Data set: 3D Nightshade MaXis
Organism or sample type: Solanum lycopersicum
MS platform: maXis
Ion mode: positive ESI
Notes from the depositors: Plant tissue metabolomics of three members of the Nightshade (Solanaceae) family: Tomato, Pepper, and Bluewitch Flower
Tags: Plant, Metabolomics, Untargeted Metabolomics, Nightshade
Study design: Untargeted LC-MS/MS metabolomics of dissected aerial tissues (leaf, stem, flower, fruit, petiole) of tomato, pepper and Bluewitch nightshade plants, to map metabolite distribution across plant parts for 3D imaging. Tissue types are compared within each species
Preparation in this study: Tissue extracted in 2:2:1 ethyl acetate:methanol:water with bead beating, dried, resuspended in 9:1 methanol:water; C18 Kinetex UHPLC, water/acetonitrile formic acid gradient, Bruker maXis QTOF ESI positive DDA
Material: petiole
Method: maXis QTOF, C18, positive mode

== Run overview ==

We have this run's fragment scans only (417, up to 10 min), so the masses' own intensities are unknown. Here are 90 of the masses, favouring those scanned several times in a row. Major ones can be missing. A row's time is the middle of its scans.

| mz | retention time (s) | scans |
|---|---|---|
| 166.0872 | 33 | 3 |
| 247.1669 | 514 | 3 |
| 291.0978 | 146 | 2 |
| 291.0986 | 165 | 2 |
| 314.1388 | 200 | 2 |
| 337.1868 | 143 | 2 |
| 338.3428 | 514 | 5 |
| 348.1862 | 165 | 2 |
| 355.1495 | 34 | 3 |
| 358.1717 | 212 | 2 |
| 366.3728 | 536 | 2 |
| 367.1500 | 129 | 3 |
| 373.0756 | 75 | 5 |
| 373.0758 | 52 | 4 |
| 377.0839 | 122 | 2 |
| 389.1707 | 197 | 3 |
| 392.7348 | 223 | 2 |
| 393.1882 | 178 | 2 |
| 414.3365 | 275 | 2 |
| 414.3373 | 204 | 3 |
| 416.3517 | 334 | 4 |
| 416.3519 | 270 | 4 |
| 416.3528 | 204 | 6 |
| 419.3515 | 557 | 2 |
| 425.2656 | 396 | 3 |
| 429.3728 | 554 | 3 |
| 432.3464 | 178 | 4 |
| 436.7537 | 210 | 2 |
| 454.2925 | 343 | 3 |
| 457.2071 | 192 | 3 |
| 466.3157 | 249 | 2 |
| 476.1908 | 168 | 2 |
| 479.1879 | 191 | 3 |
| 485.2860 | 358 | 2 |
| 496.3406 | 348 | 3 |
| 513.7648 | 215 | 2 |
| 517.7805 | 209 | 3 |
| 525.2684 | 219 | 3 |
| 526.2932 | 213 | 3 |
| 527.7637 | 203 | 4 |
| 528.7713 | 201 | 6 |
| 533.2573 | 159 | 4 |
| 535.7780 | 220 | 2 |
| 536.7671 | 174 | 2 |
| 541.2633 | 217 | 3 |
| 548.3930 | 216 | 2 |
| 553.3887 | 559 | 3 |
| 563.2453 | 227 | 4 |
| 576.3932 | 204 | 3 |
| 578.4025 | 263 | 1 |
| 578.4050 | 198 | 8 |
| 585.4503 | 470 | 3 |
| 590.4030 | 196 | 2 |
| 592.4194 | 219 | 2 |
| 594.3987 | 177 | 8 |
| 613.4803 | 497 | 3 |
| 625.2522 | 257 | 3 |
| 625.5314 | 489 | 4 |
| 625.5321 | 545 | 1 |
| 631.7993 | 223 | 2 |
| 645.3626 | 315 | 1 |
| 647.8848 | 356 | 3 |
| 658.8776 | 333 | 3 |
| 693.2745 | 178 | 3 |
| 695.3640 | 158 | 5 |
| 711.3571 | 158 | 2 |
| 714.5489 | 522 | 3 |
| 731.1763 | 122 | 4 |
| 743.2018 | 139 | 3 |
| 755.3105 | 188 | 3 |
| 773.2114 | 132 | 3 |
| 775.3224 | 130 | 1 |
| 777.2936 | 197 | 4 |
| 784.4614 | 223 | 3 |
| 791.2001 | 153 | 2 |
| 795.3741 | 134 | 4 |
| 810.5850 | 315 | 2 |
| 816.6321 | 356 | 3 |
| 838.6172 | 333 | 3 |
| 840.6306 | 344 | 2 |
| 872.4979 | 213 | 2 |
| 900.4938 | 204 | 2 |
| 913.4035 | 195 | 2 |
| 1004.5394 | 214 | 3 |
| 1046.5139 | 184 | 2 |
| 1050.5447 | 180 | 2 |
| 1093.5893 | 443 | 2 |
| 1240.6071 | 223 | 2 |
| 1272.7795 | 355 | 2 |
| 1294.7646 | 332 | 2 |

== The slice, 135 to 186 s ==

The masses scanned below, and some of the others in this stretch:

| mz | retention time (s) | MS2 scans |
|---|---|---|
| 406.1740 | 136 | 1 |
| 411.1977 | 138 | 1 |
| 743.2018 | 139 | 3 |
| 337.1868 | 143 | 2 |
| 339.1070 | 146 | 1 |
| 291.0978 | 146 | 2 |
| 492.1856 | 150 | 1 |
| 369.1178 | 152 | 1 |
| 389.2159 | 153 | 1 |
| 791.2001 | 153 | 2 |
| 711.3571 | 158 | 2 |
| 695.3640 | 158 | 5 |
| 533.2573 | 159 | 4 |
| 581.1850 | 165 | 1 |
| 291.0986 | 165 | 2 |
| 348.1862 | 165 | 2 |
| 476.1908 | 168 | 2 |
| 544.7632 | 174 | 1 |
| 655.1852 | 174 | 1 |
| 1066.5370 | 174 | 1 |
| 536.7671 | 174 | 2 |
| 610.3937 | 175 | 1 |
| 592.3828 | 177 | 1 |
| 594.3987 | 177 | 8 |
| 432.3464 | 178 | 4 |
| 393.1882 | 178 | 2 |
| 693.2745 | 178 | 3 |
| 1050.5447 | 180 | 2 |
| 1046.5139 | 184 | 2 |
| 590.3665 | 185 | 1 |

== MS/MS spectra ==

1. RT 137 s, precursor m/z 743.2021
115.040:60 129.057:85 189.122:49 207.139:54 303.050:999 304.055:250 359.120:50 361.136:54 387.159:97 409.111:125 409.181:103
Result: Ion formula C32H39O20+; adduct and structure open.
Fragment ions:
- 115.040 C5H7O3+
- 207.139 C13H19O2+
- 303.050 C15H11O7+
- 359.120 C12H23O12+
- 361.136 C12H25O12+
- 387.159 C25H23O4+

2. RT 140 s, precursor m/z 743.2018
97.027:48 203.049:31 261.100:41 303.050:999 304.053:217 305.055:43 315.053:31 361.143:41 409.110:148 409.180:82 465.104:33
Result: Ion formula C32H39O20+; adduct and structure open.
Fragment ions:
- 261.100 C11H17O7+
- 303.050 C15H11O7+
- 361.143 C23H21O4+

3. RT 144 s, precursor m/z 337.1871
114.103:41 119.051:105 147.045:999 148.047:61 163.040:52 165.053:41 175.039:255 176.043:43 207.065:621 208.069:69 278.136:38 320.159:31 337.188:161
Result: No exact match. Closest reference: Feruloyl agmatine, COc1cc(C=CC(=O)NCCCCN=C(N)N)ccc1O ([M+H]+ 307.1765), shifted by +30.0106 (+CH2O). Likely C16H24N4O4, observed as [M+H]+. The scaffold is a hypothesis.
Fragment ions:
- 114.103 C5H12N3+
- 147.045 C9H7O2+ loss of C7H18N4O2
- 175.039 C10H7O3+ loss of C6H18N4O
- 207.065 C11H11O4+ loss of C5H14N4
- 337.188 C16H25N4O4+ precursor

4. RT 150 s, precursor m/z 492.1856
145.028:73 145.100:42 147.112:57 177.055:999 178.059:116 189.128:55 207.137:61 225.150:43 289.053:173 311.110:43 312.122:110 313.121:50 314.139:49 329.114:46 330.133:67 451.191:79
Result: Ion formula C24H30NO10+; adduct and structure open.
Fragment ions:
- 145.028 C9H5O2+
- 177.055 C10H9O3+
- 189.128 C13H17O+
- 225.150 C13H21O3+
- 311.110 C22H15O2+
- 312.122 C15H20O7+•
- 314.139 C18H20NO4+ loss of C6H10O6
- 330.133 C18H20NO5+ loss of C6H10O5

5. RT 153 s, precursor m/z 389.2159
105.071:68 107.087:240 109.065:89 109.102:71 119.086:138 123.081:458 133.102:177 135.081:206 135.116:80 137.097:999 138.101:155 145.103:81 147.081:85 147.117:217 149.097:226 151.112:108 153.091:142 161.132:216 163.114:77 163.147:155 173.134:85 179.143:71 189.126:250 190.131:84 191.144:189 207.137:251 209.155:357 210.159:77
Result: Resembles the [M+H]+ spectrum of 2-Cyclohexen-1-one, 4-[(1E)-3-(beta-D-glucopyranosyloxy)-4-hydroxy-1-buten-1-yl]-3,5,5-trimethyl-, (4R)- (CC1=C(C=CC(CO)OC2OC(CO)C(O)C(O)C2O)C(C)(C)CC(=O)C1, m/z 387.2013); the precursor differs by +H2. Ion C19H33O8+, neutral C19H32O8. The link is tentative.
Fragment ions:
- 105.071 C8H9+
- 109.065 C7H9O+
- 109.102 C8H13+
- 119.086 C9H11+
- 123.081 C8H11O+
- 133.102 C10H13+
- 135.081 C9H11O+
- 135.116 C10H15+
- 137.097 C9H13O+
- 145.103 C11H13+
- 147.081 C10H11O+
- 147.117 C11H15+
- 149.097 C10H13O+
- 151.112 C10H15O+
- 153.091 C9H13O2+
- 161.132 C12H17+
- 173.134 C13H17+
- 179.143 C12H19O+
- 191.144 C13H19O+ loss of C6H14O7
- 207.137 C13H19O2+ loss of C6H14O6
- 209.155 C13H21O2+ loss of C6H12O6

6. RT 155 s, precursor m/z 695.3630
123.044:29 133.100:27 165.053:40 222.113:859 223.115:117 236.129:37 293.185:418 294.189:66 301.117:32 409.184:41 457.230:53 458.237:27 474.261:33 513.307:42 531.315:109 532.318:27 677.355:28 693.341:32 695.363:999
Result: Ion C37H51N4O9+, likely [M+H]+ of C37H50N4O9; structure open.
Structure candidates for C37H50N4O9 [M+H]+, most likely first:
- NCCCN(CCCCN(CCCNC(=O)CCc1ccc(O)c(O)c1)C(=O)CCc1ccc(O)c(O)c1)C(=O)CCc1ccc(O)c(O)c1: 19%
- O=C(CCc1ccc(O)c(O)c1)NCCCNCCCCN(CCCNC(=O)CCc1ccc(O)c(O)c1)C(=O)CCc1ccc(O)c(O)c1 (in silico): 19%
- none of these: 62%
Fragment ions:
- 222.113 C12H16NO3+
- 236.129 C13H18NO3+
- 457.230 C20H33N4O8+
- 695.363 C37H51N4O9+ precursor

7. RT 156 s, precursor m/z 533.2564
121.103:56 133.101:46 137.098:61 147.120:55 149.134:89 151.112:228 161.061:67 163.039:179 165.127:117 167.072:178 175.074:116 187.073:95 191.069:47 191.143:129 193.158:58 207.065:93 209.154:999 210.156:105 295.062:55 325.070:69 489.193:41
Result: Ion C25H41O12+, likely [M+H]+ of C25H40O12; structure open.
Fragment ions:
- 121.103 C9H13+
- 133.101 C10H13+
- 149.134 C11H17+
- 151.112 C10H15O+
- 161.061 C10H9O2+
- 163.039 C9H7O3+
- 165.127 C11H17O+
- 167.072 C9H11O3+
- 191.143 C13H19O+
- 207.065 C11H11O4+
- 209.154 C13H21O2+

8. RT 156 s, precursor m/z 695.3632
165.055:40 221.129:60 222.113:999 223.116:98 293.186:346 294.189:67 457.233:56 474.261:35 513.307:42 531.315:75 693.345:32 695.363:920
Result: Ion C37H51N4O9+, likely [M+H]+ of C37H50N4O9; structure open. Class: Phenols.
Structure candidates for C37H50N4O9 [M+H]+, most likely first:
- NCCCN(CCCCN(CCCNC(=O)CCc1ccc(O)c(O)c1)C(=O)CCc1ccc(O)c(O)c1)C(=O)CCc1ccc(O)c(O)c1: 19%
- O=C(CCc1ccc(O)c(O)c1)NCCCNCCCCN(CCCNC(=O)CCc1ccc(O)c(O)c1)C(=O)CCc1ccc(O)c(O)c1 (in silico): 19%
- none of these: 62%
Fragment ions:
- 165.055 C9H9O3+
- 221.129 C12H17N2O2+
- 222.113 C12H16NO3+
- 293.186 C16H25N2O3+
- 695.363 C37H51N4O9+ precursor

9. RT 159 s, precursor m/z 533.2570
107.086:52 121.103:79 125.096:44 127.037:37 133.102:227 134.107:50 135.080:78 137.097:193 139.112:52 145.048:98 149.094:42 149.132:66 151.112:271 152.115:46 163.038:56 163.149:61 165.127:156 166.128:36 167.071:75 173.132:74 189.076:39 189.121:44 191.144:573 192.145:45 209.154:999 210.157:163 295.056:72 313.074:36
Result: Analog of Eriojaposide A (CC1=CC(=O)CC(C)(C)C1C=CC(C)OC1OC(COC2OCC(O)C(O)C2O)C(O)C(O)C1O); mass difference +30.0106, +CH2O. So [M+H]+ of C25H40O12. Treat the relationship as a lead only.
Fragment ions:
- 107.086 C8H11+
- 121.103 C9H13+
- 125.096 C8H13O+
- 133.102 C10H13+
- 137.097 C9H13O+
- 139.112 C9H15O+
- 149.132 C11H17+
- 151.112 C10H15O+
- 163.149 C12H19+
- 191.144 C13H19O+
- 209.154 C13H21O2+

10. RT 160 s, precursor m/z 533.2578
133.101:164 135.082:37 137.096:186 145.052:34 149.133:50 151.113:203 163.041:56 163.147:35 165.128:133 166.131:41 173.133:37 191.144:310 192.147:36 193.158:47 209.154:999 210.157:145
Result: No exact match. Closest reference: Eriojaposide A, CC1=CC(=O)CC(C)(C)C1C=CC(C)OC1OC(COC2OCC(O)C(O)C2O)C(O)C(O)C1O ([M+H]+ 503.2487), shifted by +30.0106 (+CH2O). Likely C25H40O12, observed as [M+H]+. The scaffold is a hypothesis.
Fragment ions:
- 133.101 C10H13+
- 135.082 C9H11O+
- 137.096 C9H13O+
- 149.133 C11H17+
- 151.113 C10H15O+
- 165.128 C11H17O+
- 173.133 C13H17+
- 191.144 C13H19O+
- 193.158 C13H21O+
- 209.154 C13H21O2+

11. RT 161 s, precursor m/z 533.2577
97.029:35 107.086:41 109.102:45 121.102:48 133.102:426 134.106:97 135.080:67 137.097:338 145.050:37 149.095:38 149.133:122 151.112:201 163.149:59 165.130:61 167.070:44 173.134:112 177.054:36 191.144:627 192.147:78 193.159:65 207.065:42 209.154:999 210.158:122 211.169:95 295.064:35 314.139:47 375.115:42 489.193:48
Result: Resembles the [M+H]+ spectrum of Eriojaposide A (CC1=CC(=O)CC(C)(C)C1C=CC(C)OC1OC(COC2OCC(O)C(O)C2O)C(O)C(O)C1O, m/z 503.2487); the precursor differs by +CH2O. Ion C25H41O12+, neutral C25H40O12. The link is tentative.
Fragment ions:
- 97.029 C5H5O2+
- 107.086 C8H11+
- 109.102 C8H13+
- 121.102 C9H13+
- 133.102 C10H13+
- 135.080 C9H11O+
- 137.097 C9H13O+
- 149.133 C11H17+
- 151.112 C10H15O+
- 163.149 C12H19+
- 173.134 C13H17+
- 191.144 C13H19O+
- 193.159 C13H21O+
- 209.154 C13H21O2+

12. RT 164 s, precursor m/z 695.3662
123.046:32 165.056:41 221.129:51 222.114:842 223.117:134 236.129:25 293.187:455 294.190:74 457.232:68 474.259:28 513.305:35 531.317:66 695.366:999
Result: Ion C37H51N4O9+, likely [M+H]+ of C37H50N4O9; structure open.
Structure candidates for C37H50N4O9 [M+H]+, most likely first:
- NCCCN(CCCCN(CCCNC(=O)CCc1ccc(O)c(O)c1)C(=O)CCc1ccc(O)c(O)c1)C(=O)CCc1ccc(O)c(O)c1: 19%
- O=C(CCc1ccc(O)c(O)c1)NCCCNCCCCN(CCCNC(=O)CCc1ccc(O)c(O)c1)C(=O)CCc1ccc(O)c(O)c1 (in silico): 19%
- none of these: 62%
Fragment ions:
- 165.056 C9H9O3+
- 221.129 C12H17N2O2+
- 222.114 C12H16NO3+
- 293.187 C16H25N2O3+
- 457.232 C20H33N4O8+
- 695.366 C37H51N4O9+ precursor

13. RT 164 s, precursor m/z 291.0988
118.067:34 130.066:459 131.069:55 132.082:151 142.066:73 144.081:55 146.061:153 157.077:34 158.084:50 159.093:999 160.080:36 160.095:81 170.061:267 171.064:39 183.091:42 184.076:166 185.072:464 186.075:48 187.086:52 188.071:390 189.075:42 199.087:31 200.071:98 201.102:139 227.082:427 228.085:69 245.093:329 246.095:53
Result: Ion formula C14H15N2O5+; adduct and structure open.
Fragment ions:
- 130.066 C9H8N+ loss of C5H7NO5
- 132.082 C9H10N+ loss of C5H5NO5
- 142.066 C10H8N+ loss of C4H7NO5
- 144.081 C10H10N+ loss of C4H5NO5
- 146.061 C9H8NO+ loss of C5H7NO4
- 159.093 C10H11N2+ loss of C4H4O5
- 170.061 C11H8NO+ loss of C3H7NO4
- 183.091 C12H11N2+ loss of C2H4O5
- 184.076 C12H10NO+ loss of C2H5NO4
- 185.072 C11H9N2O+ loss of C3H6O4
- 188.071 C11H10NO2+ loss of C3H5NO3
- 200.071 C12H10NO2+ loss of C2H5NO3
- 201.102 C12H13N2O+ loss of C2H2O4
- 227.082 C13H11N2O2+ loss of CH2O2 + H2O
- 245.093 C13H13N2O3+ loss of CH2O2

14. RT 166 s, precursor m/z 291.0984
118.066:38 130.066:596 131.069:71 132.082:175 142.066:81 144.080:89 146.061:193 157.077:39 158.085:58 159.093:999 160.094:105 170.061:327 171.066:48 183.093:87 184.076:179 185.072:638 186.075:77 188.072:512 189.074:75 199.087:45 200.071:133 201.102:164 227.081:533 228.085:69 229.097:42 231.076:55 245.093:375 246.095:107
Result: Ion formula C14H15N2O5+; adduct and structure open.
Fragment ions:
- 130.066 C9H8N+ loss of C5H7NO5
- 132.082 C9H10N+ loss of C5H5NO5
- 142.066 C10H8N+ loss of C4H7NO5
- 144.080 C10H10N+ loss of C4H5NO5
- 146.061 C9H8NO+ loss of C5H7NO4
- 159.093 C10H11N2+ loss of C4H4O5
- 170.061 C11H8NO+ loss of C3H7NO4
- 183.093 C12H11N2+ loss of C2H4O5
- 184.076 C12H10NO+ loss of C2H5NO4
- 185.072 C11H9N2O+ loss of C3H6O4
- 188.072 C11H10NO2+ loss of C3H5NO3
- 199.087 C12H11N2O+ loss of C2H4O4
- 200.071 C12H10NO2+ loss of C2H5NO3
- 201.102 C12H13N2O+ loss of C2H2O4
- 227.081 C13H11N2O2+ loss of CH2O2 + H2O
- 229.097 C13H13N2O2+ loss of CH2O3
- 231.076 C12H11N2O3+ loss of C2H4O2
- 245.093 C13H13N2O3+ loss of CH2O2

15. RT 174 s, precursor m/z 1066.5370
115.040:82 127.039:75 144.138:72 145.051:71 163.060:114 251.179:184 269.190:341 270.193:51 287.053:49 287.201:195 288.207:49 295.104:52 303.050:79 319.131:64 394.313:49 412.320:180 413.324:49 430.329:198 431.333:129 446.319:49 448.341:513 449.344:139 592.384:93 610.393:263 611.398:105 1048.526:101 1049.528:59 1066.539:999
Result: Ion C50H84NO23+, likely [M+H]+ of C50H83NO23; structure open.
Structure candidates for C50H83NO23 [M+H]+, most likely first:
- CC1CCC2(NC1)OC1CC3C4CC(O)C5(O)CC(OC6OC(CO)C(OC7OC(CO)C(O)C(OC8OCC(O)C(O)C8O)C7OC7OC(CO)C(O)C(O)C7O)C(O)C6O)CCC5(C)C4CCC3(C)C1C2C (in silico): 10%
- CC1CCC2(NC1)OC1CC3C4CC(O)C5CC(OC6OC(CO)C(OC7OC(CO)C(O)C(OC8OCC(O)C(O)C8O)C7OC7OC(CO)C(O)C(O)C7O)C(O)C6O)C(O)CC5(C)C4CCC3(C)C1C2C (in silico): 5%
- CC1CNC2C(C)C3C(CC4C5CCC6CC(OC7OC(CO)C(OC8OC(CO)C(O)C(OC9OCC(O)C(O)C9O)C8OC8OC(CO)C(O)C(O)C8O)C(O)C7O)CCC6(C)C5CCC43C)OC2(O)C1O: 3%
- none of these: 82%
Fragment ions:
- 115.040 C5H7O3+
- 127.039 C6H7O3+
- 144.138 C8H18NO+
- 145.051 C6H9O4+
- 163.060 C6H11O5+
- 251.179 C19H23+
- 269.190 C19H25O+
- 287.201 C19H27O2+
- 295.104 C11H19O9+
- 303.050 C15H11O7+
- 394.313 C27H40NO+
- 431.333 C31H43O+
- 1066.539 C50H84NO23+ precursor

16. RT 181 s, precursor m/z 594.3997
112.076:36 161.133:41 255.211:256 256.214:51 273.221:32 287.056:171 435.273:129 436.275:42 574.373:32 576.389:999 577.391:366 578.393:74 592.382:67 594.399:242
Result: Ion C33H56NO8+, likely [M+H]+ of C33H55NO8; structure open.
Structure candidates for C33H55NO8 [M+H]+, most likely first:
- CC1CNC2(OC3CC4C5CCC6CC(OC7OC(CO)C(O)C(O)C7O)CCC6(C)C5CCC4(C)C3C2C)C(O)C1 (in silico): 18%
- none of these: 82%
Fragment ions:
- 161.133 C12H17+
- 255.211 C19H27+
- 287.056 C15H11O6+
- 576.389 C33H54NO7+ loss of H2O
- 594.399 C33H56NO8+ precursor

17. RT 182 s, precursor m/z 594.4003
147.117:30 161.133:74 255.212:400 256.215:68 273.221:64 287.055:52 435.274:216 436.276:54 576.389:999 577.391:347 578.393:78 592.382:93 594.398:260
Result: Ion C33H56NO8+, likely [M+H]+ of C33H55NO8; structure open.
Structure candidates for C33H55NO8 [M+H]+, most likely first:
- CC1CNC2(OC3CC4C5CCC6CC(OC7OC(CO)C(O)C(O)C7O)CCC6(C)C5CCC4(C)C3C2C)C(O)C1 (in silico): 18%
- none of these: 82%
Fragment ions:
- 161.133 C12H17+
- 255.212 C19H27+
- 273.221 C19H29O+
- 287.055 C15H11O6+
- 435.274 C25H39O6+ loss of C8H17NO2
- 576.389 C33H54NO7+ loss of H2O
- 594.398 C33H56NO8+ precursor

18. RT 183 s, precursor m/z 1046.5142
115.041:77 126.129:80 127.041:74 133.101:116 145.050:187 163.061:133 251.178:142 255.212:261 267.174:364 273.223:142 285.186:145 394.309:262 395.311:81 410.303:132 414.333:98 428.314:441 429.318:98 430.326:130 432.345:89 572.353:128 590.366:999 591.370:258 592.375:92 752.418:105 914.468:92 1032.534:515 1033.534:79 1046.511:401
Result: Ion formula C50H80NO22+; adduct and structure open.
Fragment ions:
- 126.129 C8H16N+
- 127.041 C6H7O3+
- 133.101 C10H13+
- 145.050 C6H9O4+
- 163.061 C6H11O5+
- 255.212 C19H27+
- 267.174 C19H23O+
- 273.223 C19H29O+
- 285.186 C19H25O2+
- 394.309 C24H42O4+•
- 410.303 C24H42O5+•
- 430.326 C31H42O+•
- 752.418 C36H64O16+•
- 1046.511 C50H80NO22+ precursor

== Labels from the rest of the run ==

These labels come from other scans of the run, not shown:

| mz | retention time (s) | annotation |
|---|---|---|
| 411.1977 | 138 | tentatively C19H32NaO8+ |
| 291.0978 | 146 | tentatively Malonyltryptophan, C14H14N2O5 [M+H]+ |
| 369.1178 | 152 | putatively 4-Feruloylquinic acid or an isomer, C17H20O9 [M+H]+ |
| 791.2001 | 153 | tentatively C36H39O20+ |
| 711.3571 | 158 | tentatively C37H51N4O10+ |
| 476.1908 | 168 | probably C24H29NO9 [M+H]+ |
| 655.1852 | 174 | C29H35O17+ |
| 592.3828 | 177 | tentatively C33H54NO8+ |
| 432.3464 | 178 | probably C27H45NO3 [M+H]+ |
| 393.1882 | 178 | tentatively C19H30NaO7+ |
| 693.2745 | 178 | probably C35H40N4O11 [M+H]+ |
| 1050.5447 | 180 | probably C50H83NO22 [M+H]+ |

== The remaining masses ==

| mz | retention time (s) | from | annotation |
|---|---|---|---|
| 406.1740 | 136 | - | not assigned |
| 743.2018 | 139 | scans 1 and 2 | C32H39O20+ |
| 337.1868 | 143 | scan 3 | probably C16H24N4O4 [M+H]+ |
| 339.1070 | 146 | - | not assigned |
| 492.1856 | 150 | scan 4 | C24H30NO10+ |
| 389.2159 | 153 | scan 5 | probably C19H32O8 [M+H]+ |
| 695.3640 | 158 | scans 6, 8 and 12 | probably C37H50N4O9 [M+H]+ |
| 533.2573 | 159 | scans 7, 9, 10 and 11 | probably C25H40O12 [M+H]+ |
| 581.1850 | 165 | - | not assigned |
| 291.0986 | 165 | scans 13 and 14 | C14H15N2O5+ |
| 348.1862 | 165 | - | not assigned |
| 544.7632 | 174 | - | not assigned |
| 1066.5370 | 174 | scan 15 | probably C50H83NO23 [M+H]+ |
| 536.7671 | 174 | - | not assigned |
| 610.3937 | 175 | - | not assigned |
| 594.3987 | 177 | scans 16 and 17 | probably C33H55NO8 [M+H]+ |
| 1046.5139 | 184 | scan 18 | C50H80NO22+ |
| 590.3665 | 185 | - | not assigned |